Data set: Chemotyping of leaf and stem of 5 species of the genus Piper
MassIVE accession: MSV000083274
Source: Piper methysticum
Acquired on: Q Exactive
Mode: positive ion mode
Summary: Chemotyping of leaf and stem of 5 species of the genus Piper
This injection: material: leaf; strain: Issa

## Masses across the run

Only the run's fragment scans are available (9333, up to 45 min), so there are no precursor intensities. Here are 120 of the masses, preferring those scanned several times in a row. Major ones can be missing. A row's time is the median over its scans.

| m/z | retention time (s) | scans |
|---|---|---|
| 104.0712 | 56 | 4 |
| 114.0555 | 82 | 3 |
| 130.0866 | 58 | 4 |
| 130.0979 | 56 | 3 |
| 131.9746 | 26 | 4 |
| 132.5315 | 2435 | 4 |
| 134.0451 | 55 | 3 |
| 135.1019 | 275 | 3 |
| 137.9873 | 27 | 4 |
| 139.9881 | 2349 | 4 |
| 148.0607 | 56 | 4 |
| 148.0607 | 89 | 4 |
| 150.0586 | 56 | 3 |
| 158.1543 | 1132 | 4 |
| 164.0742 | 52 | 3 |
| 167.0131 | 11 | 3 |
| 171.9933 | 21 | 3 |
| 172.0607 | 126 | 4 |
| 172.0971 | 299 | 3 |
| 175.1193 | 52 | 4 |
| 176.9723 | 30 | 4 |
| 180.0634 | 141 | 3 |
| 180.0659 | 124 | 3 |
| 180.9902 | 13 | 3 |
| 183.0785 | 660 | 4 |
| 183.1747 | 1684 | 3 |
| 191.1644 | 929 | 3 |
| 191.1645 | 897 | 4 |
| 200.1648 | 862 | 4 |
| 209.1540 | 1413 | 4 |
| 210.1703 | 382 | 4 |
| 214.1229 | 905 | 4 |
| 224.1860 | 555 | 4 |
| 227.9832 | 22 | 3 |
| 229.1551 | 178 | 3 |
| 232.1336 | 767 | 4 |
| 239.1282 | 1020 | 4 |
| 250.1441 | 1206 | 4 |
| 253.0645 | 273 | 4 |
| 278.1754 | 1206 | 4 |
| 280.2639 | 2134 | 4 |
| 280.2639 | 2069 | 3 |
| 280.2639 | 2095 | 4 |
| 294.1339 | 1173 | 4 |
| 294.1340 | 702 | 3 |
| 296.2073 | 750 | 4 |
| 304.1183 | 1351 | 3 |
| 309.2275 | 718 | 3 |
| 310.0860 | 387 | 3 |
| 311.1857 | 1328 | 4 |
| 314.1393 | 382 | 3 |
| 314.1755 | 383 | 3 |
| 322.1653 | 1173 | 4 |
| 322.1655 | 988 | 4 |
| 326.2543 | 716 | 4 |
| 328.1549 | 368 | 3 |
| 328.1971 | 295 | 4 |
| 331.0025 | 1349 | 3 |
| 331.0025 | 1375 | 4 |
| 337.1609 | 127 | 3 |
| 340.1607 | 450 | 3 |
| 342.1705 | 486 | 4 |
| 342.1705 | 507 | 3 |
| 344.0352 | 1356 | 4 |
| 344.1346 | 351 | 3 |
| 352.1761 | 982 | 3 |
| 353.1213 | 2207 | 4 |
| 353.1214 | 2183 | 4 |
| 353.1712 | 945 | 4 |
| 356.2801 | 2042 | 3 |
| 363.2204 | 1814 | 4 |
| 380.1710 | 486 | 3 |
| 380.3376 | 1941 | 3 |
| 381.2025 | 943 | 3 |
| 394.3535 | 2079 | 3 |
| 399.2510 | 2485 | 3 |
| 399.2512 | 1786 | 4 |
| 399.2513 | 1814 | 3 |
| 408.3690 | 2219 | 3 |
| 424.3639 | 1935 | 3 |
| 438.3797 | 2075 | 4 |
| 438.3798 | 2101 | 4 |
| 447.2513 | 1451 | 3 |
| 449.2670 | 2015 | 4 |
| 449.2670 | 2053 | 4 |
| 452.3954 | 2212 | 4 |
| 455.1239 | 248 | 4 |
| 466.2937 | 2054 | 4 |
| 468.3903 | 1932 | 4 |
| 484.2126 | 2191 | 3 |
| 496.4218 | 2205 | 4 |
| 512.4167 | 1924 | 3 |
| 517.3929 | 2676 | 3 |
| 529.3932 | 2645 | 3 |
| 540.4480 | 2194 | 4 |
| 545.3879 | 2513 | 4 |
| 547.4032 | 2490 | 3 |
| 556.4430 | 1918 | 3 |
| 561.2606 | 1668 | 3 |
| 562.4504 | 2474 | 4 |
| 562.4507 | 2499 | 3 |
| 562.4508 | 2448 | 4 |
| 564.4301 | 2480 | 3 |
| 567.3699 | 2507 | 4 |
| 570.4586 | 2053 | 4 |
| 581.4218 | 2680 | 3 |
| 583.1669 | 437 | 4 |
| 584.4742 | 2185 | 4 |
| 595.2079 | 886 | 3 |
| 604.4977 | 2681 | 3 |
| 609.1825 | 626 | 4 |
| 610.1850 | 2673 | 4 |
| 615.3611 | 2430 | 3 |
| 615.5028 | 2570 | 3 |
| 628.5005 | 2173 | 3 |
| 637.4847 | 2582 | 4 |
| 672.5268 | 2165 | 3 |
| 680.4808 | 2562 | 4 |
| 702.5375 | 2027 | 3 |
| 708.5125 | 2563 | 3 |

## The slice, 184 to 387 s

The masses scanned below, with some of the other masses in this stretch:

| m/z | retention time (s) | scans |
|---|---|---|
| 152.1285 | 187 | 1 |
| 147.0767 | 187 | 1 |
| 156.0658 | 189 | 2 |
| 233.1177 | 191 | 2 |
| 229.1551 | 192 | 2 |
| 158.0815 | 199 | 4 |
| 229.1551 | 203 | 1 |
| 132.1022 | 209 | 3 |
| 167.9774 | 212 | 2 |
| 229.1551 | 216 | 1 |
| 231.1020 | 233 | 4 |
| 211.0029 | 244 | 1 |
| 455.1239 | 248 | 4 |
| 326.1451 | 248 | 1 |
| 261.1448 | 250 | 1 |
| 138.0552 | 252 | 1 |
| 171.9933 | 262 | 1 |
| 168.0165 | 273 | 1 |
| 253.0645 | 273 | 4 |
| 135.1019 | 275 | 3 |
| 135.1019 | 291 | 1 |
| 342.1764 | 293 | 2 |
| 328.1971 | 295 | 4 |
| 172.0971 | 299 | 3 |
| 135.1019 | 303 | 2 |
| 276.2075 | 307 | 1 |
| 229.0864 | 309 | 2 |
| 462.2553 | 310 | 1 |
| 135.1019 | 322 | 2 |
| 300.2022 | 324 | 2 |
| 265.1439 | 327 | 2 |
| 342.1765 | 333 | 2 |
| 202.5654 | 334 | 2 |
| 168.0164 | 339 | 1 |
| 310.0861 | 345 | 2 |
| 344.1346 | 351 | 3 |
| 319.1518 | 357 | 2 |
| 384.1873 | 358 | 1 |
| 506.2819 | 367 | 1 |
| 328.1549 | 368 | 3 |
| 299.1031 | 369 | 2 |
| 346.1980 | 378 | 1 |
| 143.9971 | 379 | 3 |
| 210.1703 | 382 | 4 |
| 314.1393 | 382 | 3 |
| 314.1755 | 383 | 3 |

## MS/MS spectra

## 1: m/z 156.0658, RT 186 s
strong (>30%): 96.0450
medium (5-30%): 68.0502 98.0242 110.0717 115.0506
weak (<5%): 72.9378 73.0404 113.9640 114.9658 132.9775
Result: Ion formula C7H10NO3+; adduct and structure open. Estimated probability 0.98.
Fragment ions:
- 98.0242 C4H4NO2+ (loss of C3H6O)
- 96.0450 C5H6NO+ (loss of C2H4O2)
- 68.0502 C4H6N+ (loss of C3H4O3)

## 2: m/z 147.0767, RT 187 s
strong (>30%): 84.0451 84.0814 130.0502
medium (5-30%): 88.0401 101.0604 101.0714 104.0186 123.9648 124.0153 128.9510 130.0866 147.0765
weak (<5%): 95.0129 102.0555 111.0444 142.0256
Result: C5H10N2O3, seen as [M+H]+; assigned to Glutamine, NC(=O)CCC(N)C(=O)O. Estimated probability 0.90.
Fragment ions:
- 147.0765 C5H11N2O3+ (precursor)
- 130.0502 C5H8NO3+ (loss of NH3)
- 102.0555 C4H8NO2+ (loss of CH3NO)
- 101.0714 C4H9N2O+ (loss of CH2O2)
- 88.0401 C3H6NO2+ (loss of C2H5NO)
- 84.0451 C4H6NO+ (loss of CH5NO2)
Possible structures for C5H10N2O3 [M+H]+ (probability):
- Glutamine, NC(=O)CCC(N)C(=O)O (0.90)
- other (0.10)

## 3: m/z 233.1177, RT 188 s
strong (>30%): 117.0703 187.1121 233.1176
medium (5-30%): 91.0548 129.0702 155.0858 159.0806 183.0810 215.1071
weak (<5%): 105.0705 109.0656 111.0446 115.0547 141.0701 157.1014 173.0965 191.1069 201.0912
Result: Putatively Dihydrokavain (C14H16O3, [M+H]+): COC1=CC(=O)OC(CCc2ccccc2)C1.
Fragment ions:
- 233.1176 C14H17O3+ (precursor)
- 215.1071 C14H15O2+ (loss of H2O)
- 201.0912 C13H13O2+ (loss of CH4O)
- 191.1069 C12H15O2+ (loss of C2H2O)
- 187.1121 C13H15O+ (loss of CH2O2)
- 183.0810 C13H11O+
- 173.0965 C12H13O+ (loss of C2H4O2)
- 159.0806 C11H11O+ (loss of C3H6O2)
- 157.1014 C12H13+ (loss of C2H4O3)
- 155.0858 C12H11+ (loss of C2H6O3)
- 141.0701 C11H9+ (loss of C3H8O3)
- 129.0702 C10H9+
- 117.0703 C9H9+
- 115.0547 C9H7+
- 111.0446 C6H7O2+
- 109.0656 C7H9O+
- 105.0705 C8H9+ from *CCc1ccccc1
- 91.0548 C7H7+ benzyl/tropylium

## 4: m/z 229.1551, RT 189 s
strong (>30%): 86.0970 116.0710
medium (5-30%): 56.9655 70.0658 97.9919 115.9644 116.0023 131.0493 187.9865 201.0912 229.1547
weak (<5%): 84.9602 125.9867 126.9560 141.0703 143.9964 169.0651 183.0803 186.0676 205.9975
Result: Likely formula C11H20N2O3 ([M+H]+, ion C11H21N2O3+). Estimated probability 0.95. Likely class: Carboxylic acids and derivatives.
Fragment ions:
- 229.1547 C11H21N2O3+ (precursor)
- 116.0710 C5H10NO2+
- 86.0970 C5H12N+
- 70.0658 C4H8N+
Possible structures for C11H20N2O3 [M+H]+ (probability):
- H-Ile-Pro-OH, CCC(C)C(N)C(=O)N1CCCC1C(=O)O (0.30)
- Leucylproline, CC(C)CC(N)C(=O)N1CCCC1C(=O)O (0.06)
- other (0.64)

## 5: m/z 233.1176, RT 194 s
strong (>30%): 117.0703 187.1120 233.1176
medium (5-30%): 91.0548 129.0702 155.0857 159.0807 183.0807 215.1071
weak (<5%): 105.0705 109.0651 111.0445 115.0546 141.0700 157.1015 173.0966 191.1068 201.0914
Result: Neutral formula C14H16O3 ([M+H]+); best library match Dihydrokavain, SMILES c1ccc(CCC2CC(OC)=CC(=O)O2)cc1.
Fragment ions:
- 233.1176 C14H17O3+ (precursor)
- 215.1071 C14H15O2+ (loss of H2O)
- 201.0914 C13H13O2+ (loss of CH4O)
- 191.1068 C12H15O2+ (loss of C2H2O)
- 187.1120 C13H15O+ (loss of CH2O2)
- 183.0807 C13H11O+
- 173.0966 C12H13O+ (loss of C2H4O2)
- 159.0807 C11H11O+ (loss of C3H6O2)
- 157.1015 C12H13+ (loss of C2H4O3)
- 155.0857 C12H11+ (loss of C2H6O3)
- 141.0700 C11H9+ (loss of C3H8O3)
- 129.0702 C10H9+
- 117.0703 C9H9+
- 115.0546 C9H7+
- 111.0445 C6H7O2+
- 109.0651 C7H9O+
- 105.0705 C8H9+ from *CCc1ccccc1
- 91.0548 C7H7+ benzyl/tropylium

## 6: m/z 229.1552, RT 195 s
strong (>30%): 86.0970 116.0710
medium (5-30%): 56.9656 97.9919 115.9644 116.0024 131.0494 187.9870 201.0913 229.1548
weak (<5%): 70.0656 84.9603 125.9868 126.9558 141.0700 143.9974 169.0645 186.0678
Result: Likely formula C11H20N2O3 ([M+H]+, ion C11H21N2O3+). Estimated probability 0.94. Likely class: Carboxylic acids and derivatives.
Fragment ions:
- 229.1548 C11H21N2O3+ (precursor)
- 116.0710 C5H10NO2+
- 86.0970 C5H12N+
Possible structures for C11H20N2O3 [M+H]+ (probability):
- H-Ile-Pro-OH, CCC(C)C(N)C(=O)N1CCCC1C(=O)O (0.22)
- Leucylproline, CC(C)CC(N)C(=O)N1CCCC1C(=O)O (0.05)
- other (0.73)

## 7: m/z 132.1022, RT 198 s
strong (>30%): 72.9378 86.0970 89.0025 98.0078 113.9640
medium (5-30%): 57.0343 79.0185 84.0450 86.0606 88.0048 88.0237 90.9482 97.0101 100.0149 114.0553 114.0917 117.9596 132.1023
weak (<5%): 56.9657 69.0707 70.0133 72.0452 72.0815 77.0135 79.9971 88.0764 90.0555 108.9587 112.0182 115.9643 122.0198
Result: Likely formula C6H13NO2 ([M+H]+, ion C6H14NO2+). Some main peaks are unassigned, so the spectrum may be mixed.

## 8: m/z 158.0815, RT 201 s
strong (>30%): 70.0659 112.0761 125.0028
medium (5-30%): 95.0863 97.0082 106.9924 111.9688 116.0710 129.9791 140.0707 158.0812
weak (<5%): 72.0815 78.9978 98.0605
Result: Likely N-acetylproline, CC(=O)N1CCCC1C(=O)O (C7H11NO3, [M+H]+). Estimated probability 0.78. Likely class: Carboxylic acids and derivatives.
Fragment ions:
- 158.0812 C7H12NO3+ (precursor)
- 140.0707 C7H10NO2+ (loss of H2O)
- 116.0710 C5H10NO2+ (loss of C2H2O)
- 112.0761 C6H10NO+ (loss of CH2O2)
- 70.0659 C4H8N+ pyrrolinium (proline/pyrrolidine immonium)
Possible structures for C7H11NO3 [M+H]+ (probability):
- N-acetylproline, CC(=O)N1CCCC1C(=O)O (0.78)
- 2-acetamidopent-4-enoic acid, C=CCC(NC(C)=O)C(=O)O (0.03)
- other (0.19)

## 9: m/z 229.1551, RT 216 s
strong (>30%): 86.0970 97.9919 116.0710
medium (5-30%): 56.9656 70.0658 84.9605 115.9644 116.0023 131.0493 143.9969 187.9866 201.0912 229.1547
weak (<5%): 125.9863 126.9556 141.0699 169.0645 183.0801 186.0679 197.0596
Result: [M+H]+ of C11H20N2O3; a weak lead is H-Ile-Pro-OH, CCC(C)C(N)C(=O)N1CCCC1C(=O)O or something close to it. Estimated probability 0.56.
Fragment ions:
- 229.1547 C11H21N2O3+ (precursor)
- 116.0710 C5H10NO2+
- 86.0970 C5H12N+
- 70.0658 C4H8N+
Possible structures for C11H20N2O3 [M+H]+ (probability):
- H-Ile-Pro-OH, CCC(C)C(N)C(=O)N1CCCC1C(=O)O (0.23)
- Leucylproline, CC(C)CC(N)C(=O)N1CCCC1C(=O)O (0.06)
- other (0.71)

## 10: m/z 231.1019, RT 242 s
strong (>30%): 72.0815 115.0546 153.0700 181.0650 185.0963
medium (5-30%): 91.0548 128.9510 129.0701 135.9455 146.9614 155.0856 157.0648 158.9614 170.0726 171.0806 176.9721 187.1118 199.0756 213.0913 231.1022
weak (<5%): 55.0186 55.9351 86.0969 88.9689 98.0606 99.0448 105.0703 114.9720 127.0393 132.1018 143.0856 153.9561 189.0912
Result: [M+H]+ of C14H14O3; best candidate, uncertain: Kawain, COC1=CC(=O)OC(C=Cc2ccccc2)C1. Estimated probability 0.54. Likely class: Kavalactones.
Fragment ions:
- 231.1022 C14H15O3+ (precursor)
- 213.0913 C14H13O2+ (loss of H2O)
- 199.0756 C13H11O2+ (loss of CH4O)
- 187.1118 C13H15O+ (loss of CO2)
- 185.0963 C13H13O+ (loss of CH2O2)
- 181.0650 C13H9O+
- 171.0806 C12H11O+ (loss of C2H4O2)
- 157.0648 C11H9O+ (loss of C3H6O2)
- 155.0856 C12H11+ (loss of C2H4O3)
- 153.0700 C12H9+ (loss of C2H6O3)
- 143.0856 C11H11+ (loss of C3H4O3)
- 129.0701 C10H9+
- 115.0546 C9H7+
- 91.0548 C7H7+
- 55.0186 C3H3O+
Possible structures for C14H14O3 [M+H]+ (probability):
- Kawain, COC1=CC(=O)OC(C=Cc2ccccc2)C1 (0.54)
- 3-(methoxymethylidene)-5-[(E)-2-phenylethenyl]oxolan-2-one, COC=C1CC(C=Cc2ccccc2)OC1=O (0.07)
- other (0.39)

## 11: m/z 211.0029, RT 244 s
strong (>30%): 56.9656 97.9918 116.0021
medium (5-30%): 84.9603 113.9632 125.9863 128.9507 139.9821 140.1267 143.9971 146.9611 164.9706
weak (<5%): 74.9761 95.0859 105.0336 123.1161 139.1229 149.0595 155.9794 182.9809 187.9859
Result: Probably not a sample metabolite as such: calcium adduct ion, CaC6H7N2O4+. Estimated probability 0.51.

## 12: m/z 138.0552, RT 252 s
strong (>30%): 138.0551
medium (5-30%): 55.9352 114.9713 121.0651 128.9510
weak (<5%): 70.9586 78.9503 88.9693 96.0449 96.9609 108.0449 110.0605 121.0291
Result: Ion formula C7H8NO2+; adduct and structure open. A better scan would help confirm this.

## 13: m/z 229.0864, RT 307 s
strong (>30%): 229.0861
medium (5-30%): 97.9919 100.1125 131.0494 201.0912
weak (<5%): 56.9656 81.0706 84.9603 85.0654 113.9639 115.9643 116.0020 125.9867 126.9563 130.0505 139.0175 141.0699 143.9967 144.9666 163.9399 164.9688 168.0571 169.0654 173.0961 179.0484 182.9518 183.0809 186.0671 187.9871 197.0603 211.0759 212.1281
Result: Likely Desmethoxyyangonin, COc1cc(C=Cc2ccccc2)oc(=O)c1 (C14H12O3, [M+H]+).

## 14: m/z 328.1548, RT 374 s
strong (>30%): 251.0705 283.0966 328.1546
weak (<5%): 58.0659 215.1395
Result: Ion formula C19H22NO4+; adduct and structure open. Estimated probability 1.00.
Fragment ions:
- 328.1546 C19H22NO4+ (precursor)
- 283.0966 C17H15O4+ (loss of C2H7N)
- 251.0705 C16H11O3+
- 58.0659 C3H8N+

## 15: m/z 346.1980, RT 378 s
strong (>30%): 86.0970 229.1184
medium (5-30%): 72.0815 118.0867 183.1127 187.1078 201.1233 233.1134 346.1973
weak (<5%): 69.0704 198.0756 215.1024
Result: Likely formula C15H27N3O6 ([M+H]+, ion C15H28N3O6+). Estimated probability 1.00. Likely class: Polypeptides.
Fragment ions:
- 346.1973 C15H28N3O6+ (precursor)
- 233.1134 C9H17N2O5+
- 229.1184 C10H17N2O4+
- 201.1233 C9H17N2O3+
- 187.1078 C8H15N2O3+
- 183.1127 C9H15N2O2+
- 118.0867 C5H12NO2+
- 86.0970 C5H12N+
- 72.0815 C4H10N+
Possible structures for C15H27N3O6 [M+H]+ (probability):
- Ile-Asp-Val, CCC(C)C(N)C(=O)NC(CC(=O)O)C(=O)NC(C(=O)O)C(C)C (0.48)
- Leu-Asp-Val, CC(C)CC(N)C(=O)NC(CC(=O)O)C(=O)NC(C(=O)O)C(C)C (0.17)
- other (0.35)

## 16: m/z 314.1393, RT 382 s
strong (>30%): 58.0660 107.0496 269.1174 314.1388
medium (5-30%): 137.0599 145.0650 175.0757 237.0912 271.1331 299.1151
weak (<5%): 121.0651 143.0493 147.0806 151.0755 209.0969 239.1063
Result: Ion formula C18H20NO4+; adduct and structure open. Estimated probability 0.99.
Fragment ions:
- 314.1388 C18H20NO4+ (precursor)
- 271.1331 C17H19O3+ (loss of HNCO)
- 269.1174 C17H17O3+ (loss of CH3NO)
- 239.1063 C16H15O2+ (loss of C2H5NO2)
- 237.0912 C16H13O2+ (loss of C2H7NO2)
- 175.0757 C11H11O2+
- 145.0650 C10H9O+
- 137.0599 C8H9O2+
- 121.0651 C8H9O+
- 107.0496 C7H7O+
- 58.0660 C3H8N+

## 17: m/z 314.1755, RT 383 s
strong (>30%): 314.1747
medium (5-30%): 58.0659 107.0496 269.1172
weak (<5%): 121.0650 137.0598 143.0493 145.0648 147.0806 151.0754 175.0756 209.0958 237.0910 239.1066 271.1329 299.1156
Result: Level 2: Lotusine | C19H24NO3 | [M]+ | COc1cc2c(cc1O)CC[N+](C)(C)C2Cc1ccc(O)cc1.
Fragment ions:
- 314.1747 C19H24NO3+ (precursor)
- 271.1329 C17H19O3+ (loss of C2H5N)
- 269.1172 C17H17O3+ (loss of C2H7N)
- 239.1066 C16H15O2+ (loss of C3H9NO)
- 237.0910 C16H13O2+
- 209.0958 C15H13O+
- 175.0756 C11H11O2+
- 151.0754 C9H11O2+
- 147.0806 C10H11O+
- 145.0648 C10H9O+
- 143.0493 C10H7O+
- 137.0598 C8H9O2+
- 121.0650 C8H9O+ methoxybenzyl
- 107.0496 C7H7O+ hydroxybenzyl
- 58.0659 C3H8N+ dimethyliminium

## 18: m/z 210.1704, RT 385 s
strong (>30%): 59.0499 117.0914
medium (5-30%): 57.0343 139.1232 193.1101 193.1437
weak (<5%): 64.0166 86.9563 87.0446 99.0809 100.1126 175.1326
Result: Likely formula C9H20O4 ([M+NH4]+, ion C9H24NO4+). Estimated probability 0.95. Likely class: Organooxygen compounds.
Fragment ions:
- 193.1437 C9H21O4+ (loss of NH3)
- 117.0914 C6H13O2+
- 59.0499 C3H7O+
- 57.0343 C3H5O+
Possible structures for C9H20O4 [M+NH4]+ (probability):
- 1-[2-(2-hydroxypropoxy)propoxy]propan-2-ol, CC(O)COCC(C)OCC(C)O (0.14)
- 3-[3-(3-hydroxypropoxy)propoxy]propan-1-ol, OCCCOCCCOCCCO (0.12)
- 2-[2-(2-hydroxypropoxy)propoxy]propan-1-ol, CC(O)COC(C)COC(C)CO (0.07)
- other (0.67)

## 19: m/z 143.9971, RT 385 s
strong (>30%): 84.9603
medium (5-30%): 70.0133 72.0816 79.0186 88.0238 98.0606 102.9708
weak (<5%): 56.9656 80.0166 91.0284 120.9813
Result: Probably not a sample metabolite as such: calcium adduct ion, CaC3H6NO3+. Estimated probability 0.58.

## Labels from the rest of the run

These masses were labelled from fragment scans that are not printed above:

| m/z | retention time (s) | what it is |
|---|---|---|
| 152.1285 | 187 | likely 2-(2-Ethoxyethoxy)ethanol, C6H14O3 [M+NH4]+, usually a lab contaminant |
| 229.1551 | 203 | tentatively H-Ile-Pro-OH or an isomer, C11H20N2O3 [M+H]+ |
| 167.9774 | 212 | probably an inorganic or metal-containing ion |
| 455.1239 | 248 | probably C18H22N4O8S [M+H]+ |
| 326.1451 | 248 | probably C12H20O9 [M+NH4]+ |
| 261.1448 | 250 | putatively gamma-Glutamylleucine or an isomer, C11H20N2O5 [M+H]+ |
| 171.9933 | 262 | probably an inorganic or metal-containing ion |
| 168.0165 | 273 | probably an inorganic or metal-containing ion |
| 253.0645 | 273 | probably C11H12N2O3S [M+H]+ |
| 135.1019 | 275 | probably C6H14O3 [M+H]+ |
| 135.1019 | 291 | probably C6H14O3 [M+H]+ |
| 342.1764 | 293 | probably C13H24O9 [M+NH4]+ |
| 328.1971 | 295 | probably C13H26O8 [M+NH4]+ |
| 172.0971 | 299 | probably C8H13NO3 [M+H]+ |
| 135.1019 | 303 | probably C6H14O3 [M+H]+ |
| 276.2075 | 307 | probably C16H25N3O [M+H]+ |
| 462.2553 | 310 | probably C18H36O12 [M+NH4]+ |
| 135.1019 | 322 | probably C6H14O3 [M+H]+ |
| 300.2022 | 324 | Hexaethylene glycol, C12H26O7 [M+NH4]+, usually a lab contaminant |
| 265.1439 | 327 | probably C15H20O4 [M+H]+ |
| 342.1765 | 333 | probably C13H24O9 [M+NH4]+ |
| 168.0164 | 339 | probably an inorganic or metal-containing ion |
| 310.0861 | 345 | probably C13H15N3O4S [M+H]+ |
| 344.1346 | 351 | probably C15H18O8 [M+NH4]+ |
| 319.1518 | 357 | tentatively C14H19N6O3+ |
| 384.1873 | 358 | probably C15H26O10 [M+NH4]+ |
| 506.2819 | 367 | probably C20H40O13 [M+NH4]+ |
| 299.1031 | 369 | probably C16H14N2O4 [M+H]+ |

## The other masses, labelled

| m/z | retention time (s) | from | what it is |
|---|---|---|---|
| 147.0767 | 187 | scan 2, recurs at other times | Glutamine, C5H10N2O3 [M+H]+ (perhaps background, or a peak's tail) |
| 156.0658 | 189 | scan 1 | C7H10NO3+ |
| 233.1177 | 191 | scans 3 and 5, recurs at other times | putatively Dihydrokavain, C14H16O3 [M+H]+ (perhaps background, or a peak's tail) |
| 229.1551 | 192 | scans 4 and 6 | probably C11H20N2O3 [M+H]+ |
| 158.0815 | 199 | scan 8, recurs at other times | likely N-acetylproline, C7H11NO3 [M+H]+ (perhaps background, or a peak's tail) |
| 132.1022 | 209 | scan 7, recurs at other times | probably C6H13NO2 [M+H]+ (the spectrum may be mixed) (perhaps background, or a peak's tail) |
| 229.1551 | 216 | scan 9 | tentatively H-Ile-Pro-OH or an isomer, C11H20N2O3 [M+H]+ |
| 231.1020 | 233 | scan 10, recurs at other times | tentatively Kawain, C14H14O3 [M+H]+ (perhaps background, or a peak's tail) |
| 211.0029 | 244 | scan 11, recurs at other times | probably a calcium adduct ion (perhaps background, or a peak's tail) |
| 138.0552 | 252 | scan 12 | probably C7H8NO2+ |
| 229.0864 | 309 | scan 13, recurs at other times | likely Desmethoxyyangonin, C14H12O3 [M+H]+ (perhaps background, or a peak's tail) |
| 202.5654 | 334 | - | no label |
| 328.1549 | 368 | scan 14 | C19H22NO4+ |
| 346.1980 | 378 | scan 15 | probably C15H27N3O6 [M+H]+ |
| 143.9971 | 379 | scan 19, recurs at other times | probably a calcium adduct ion (perhaps background, or a peak's tail) |
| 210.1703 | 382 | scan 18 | probably C9H20O4 [M+NH4]+ |
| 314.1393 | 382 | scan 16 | C18H20NO4+ |
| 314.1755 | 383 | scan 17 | putatively Lotusine, C19H24NO3 [M]+ |